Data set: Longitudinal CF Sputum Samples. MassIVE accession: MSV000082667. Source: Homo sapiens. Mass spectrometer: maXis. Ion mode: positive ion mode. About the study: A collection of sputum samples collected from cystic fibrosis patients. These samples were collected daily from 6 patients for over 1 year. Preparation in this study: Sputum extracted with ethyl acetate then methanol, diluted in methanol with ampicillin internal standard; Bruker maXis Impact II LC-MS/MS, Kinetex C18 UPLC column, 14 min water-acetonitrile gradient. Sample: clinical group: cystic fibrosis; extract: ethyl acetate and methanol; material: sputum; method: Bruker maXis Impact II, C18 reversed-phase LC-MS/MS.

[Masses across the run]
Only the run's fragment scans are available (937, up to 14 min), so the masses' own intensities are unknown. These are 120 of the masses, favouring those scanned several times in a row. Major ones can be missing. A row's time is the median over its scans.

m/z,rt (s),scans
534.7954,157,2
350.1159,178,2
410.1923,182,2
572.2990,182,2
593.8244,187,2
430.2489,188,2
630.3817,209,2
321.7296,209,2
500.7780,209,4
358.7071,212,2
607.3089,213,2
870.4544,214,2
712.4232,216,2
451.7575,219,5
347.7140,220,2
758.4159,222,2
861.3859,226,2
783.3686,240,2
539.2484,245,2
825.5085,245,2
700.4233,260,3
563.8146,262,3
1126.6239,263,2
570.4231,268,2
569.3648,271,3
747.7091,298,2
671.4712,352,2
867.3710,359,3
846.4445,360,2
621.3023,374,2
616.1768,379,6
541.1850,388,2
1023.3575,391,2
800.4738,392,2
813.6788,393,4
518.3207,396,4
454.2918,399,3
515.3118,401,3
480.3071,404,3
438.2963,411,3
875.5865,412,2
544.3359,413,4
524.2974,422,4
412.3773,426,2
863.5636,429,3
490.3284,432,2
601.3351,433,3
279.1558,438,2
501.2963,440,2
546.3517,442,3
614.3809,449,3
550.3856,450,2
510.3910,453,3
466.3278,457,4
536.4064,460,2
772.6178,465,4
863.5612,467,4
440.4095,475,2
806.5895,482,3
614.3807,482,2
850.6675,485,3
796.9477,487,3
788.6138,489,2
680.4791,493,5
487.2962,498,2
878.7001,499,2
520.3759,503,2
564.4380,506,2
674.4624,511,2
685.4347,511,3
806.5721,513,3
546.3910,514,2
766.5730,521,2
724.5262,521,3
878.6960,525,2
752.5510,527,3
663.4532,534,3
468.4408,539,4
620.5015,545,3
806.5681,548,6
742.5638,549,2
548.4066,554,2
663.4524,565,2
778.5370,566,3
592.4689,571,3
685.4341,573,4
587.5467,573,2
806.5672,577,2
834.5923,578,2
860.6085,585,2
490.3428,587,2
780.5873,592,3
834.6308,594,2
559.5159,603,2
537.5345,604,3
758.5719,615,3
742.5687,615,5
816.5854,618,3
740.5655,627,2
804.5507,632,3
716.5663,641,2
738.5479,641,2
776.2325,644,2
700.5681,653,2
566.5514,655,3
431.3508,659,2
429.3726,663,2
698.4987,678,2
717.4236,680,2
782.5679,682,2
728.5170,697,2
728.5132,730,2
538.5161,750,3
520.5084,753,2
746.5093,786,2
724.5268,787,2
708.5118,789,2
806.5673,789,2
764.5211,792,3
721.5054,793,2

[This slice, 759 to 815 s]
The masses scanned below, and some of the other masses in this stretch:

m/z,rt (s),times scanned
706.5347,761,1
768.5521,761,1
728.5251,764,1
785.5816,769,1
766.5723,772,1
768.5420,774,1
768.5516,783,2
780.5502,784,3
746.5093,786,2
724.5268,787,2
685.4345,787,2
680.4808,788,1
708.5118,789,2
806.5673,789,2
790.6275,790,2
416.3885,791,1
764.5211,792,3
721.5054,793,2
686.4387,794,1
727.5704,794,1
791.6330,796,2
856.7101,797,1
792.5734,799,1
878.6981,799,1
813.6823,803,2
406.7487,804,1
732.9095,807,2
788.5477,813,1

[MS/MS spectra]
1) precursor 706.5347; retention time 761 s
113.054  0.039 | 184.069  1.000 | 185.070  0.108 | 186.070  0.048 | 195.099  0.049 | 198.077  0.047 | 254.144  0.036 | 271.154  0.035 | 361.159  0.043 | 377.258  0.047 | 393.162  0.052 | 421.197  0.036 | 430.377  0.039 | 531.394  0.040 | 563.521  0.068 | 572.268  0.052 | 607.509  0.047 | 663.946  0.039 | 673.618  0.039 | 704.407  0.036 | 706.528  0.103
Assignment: Best ion formula, uncertain: C38H77NO8P+.

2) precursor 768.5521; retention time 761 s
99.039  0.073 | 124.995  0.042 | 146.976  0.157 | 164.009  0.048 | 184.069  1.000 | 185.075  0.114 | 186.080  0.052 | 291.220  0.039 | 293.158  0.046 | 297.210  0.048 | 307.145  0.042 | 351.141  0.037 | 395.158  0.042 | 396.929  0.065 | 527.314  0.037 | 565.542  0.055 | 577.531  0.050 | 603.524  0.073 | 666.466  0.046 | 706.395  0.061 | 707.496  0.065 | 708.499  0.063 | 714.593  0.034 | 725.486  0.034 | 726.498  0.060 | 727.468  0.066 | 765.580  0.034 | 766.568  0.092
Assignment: Ion formula C43H79NO8P+; adduct and structure open.

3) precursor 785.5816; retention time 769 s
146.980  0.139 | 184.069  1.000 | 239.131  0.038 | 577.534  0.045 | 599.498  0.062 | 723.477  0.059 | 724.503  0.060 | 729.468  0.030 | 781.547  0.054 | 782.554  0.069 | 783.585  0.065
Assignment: Best ion formula, uncertain: C43H82N2O8P+.

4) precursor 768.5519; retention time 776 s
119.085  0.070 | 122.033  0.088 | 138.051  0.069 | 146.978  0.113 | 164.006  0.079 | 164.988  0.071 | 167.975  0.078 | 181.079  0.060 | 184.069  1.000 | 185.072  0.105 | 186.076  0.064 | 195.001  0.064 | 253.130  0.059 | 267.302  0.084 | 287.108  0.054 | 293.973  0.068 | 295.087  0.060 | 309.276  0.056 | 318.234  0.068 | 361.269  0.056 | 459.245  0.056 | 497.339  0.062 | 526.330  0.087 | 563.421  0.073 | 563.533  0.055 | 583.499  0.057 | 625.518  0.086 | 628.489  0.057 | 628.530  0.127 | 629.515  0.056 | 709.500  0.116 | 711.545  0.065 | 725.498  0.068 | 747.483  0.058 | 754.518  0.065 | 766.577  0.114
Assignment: Best ion formula, uncertain: C43H79NO8P+.

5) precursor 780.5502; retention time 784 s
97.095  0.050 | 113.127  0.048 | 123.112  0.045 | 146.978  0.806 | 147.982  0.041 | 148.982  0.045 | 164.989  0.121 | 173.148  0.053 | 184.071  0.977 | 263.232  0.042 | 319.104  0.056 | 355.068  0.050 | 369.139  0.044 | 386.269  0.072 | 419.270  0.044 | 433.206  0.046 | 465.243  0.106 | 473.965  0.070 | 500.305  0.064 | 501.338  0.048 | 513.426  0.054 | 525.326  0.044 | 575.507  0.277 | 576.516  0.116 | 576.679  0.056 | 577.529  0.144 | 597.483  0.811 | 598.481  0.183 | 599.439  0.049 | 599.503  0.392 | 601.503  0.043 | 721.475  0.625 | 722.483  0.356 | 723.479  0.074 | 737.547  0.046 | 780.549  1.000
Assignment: Best ion formula, uncertain: C44H79NO8P+. Estimated probability 0.58. Class: Glycerophospholipids.
Fragment ions: m/z 780.549 precursor | m/z 737.547 C43H78O7P+ loss of HNCO | m/z 721.475 C41H70O8P+ loss of C3H9N | m/z 599.503 C39H67O4+ loss of C5H12NO4P | m/z 575.507 C37H67O4+ | m/z 513.426 C34H57O3+ | m/z 386.269 C24H36NO3+

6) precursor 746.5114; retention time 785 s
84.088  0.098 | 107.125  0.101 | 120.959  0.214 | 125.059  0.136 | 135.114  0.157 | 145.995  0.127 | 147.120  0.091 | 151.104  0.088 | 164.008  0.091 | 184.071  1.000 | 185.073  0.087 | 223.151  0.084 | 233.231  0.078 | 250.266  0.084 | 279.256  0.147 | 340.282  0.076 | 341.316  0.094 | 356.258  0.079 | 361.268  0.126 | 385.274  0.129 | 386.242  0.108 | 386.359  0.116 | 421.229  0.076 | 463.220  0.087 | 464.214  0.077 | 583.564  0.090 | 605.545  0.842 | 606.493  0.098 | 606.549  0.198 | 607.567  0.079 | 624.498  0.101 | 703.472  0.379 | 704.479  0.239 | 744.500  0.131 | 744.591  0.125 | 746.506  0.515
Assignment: Best ion formula, uncertain: C41H74NNaO7P+. Another ion of the same compound would help confirm this. Estimated probability 0.89.
Fragment ions: m/z 703.472 C39H69NaO7P+ loss of C2H5N | m/z 606.493 C35H70NNaO3P+ loss of C6H4O4 | m/z 464.214 C22H36NNaO6P+ | m/z 463.220 C23H37NaO6P+ | m/z 421.229 C18H39NaO7P+ | m/z 386.359 C23H48NO3+ | m/z 385.274 C25H37O3+ | m/z 361.268 C21H38NaO3+ | m/z 164.008 C2H8NNaO4P+ | m/z 125.059 C7H9O2+

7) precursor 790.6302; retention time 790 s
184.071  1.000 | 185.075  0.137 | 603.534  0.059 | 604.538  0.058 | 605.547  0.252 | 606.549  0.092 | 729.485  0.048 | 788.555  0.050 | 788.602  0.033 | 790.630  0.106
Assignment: Best ion formula, uncertain: C44H89NO8P+. A better scan would help confirm this.

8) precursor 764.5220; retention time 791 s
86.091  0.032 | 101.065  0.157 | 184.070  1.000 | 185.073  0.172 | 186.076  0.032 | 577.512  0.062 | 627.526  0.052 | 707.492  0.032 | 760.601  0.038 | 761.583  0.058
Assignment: Ion formula C43H75NO8P+; adduct and structure open. A better scan would help confirm this.

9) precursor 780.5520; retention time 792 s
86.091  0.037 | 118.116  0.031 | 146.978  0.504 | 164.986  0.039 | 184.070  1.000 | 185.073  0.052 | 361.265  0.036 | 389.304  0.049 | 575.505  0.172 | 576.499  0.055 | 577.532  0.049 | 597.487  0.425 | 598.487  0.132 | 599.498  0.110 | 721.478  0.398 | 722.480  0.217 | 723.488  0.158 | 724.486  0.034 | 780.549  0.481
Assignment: Best ion formula, uncertain: C42H80NNaO8P+. Estimated probability 0.62. Class: Glycerophospholipids.
Fragment ions: m/z 780.549 precursor | m/z 723.488 C39H73NaO8P+ loss of C3H7N | m/z 721.478 C39H71NaO8P+ loss of C3H9N | m/z 575.505 C37H67O4+

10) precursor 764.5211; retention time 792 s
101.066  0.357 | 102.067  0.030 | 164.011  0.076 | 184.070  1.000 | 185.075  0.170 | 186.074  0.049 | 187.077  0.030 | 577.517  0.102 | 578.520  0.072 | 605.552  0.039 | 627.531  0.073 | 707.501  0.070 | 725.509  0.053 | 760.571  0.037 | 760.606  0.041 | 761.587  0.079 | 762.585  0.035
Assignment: Best ion formula, uncertain: C43H75NO8P+.

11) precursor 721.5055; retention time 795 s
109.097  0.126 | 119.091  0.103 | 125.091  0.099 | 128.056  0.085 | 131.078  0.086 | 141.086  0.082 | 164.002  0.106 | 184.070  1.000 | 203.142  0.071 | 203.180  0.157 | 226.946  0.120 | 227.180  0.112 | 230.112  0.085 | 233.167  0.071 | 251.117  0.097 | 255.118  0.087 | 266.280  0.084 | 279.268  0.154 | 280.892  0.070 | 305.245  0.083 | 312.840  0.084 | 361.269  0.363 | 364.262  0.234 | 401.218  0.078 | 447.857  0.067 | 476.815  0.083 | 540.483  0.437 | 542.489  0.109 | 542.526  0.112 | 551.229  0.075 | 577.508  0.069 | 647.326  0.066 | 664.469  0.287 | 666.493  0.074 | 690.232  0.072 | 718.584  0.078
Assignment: Best ion formula, uncertain: C44H70N2O4P+. Another ion of the same compound would help confirm this.

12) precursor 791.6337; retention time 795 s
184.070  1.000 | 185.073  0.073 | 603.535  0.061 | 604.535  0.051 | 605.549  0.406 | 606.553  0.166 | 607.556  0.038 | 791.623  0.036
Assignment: Best ion formula, uncertain: C44H89NO8P+. What was isolated is the M+1 isotope of that ion.

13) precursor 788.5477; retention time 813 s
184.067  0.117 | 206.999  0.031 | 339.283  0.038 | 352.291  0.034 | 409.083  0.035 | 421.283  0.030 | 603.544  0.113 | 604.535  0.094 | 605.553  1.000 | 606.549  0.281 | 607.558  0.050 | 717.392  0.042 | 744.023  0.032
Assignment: Best ion formula, uncertain: C42H79NO10P+. Estimated probability 0.84. Class: Glycerophospholipids. A better scan would help confirm this.
Fragment ions: m/z 605.553 C39H73O4+ loss of C3H6NO6P | m/z 603.544 C36H76O4P+ loss of C6H3NO6

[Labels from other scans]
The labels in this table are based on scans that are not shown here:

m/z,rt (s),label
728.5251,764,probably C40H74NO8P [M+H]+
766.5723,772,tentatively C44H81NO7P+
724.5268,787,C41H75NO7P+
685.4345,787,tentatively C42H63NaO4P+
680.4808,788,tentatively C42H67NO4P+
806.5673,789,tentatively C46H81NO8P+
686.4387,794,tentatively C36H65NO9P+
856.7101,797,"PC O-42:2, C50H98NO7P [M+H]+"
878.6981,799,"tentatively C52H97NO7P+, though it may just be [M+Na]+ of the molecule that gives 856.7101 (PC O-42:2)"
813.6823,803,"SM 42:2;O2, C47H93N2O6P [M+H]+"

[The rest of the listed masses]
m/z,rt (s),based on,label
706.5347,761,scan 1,tentatively C38H77NO8P+
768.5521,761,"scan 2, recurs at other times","probably C43H79NO8P+ (perhaps background, or a peak's tail)"
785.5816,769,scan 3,tentatively C43H82N2O8P+
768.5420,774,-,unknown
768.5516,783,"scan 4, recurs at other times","tentatively C43H79NO8P+ (perhaps background, or a peak's tail)"
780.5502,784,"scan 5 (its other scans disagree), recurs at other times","tentatively C44H79NO8P+ (perhaps background, or a peak's tail)"
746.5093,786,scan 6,tentatively C41H74NNaO7P+
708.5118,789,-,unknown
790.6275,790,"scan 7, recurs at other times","tentatively C44H89NO8P+ (perhaps background, or a peak's tail)"
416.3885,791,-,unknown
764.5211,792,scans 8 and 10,probably C43H75NO8P+
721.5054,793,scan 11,tentatively C44H70N2O4P+
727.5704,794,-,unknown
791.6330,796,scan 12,perhaps an isotope peak of C44H89NO8P+
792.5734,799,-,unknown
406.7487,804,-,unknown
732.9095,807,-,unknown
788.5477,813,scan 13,tentatively C42H79NO10P+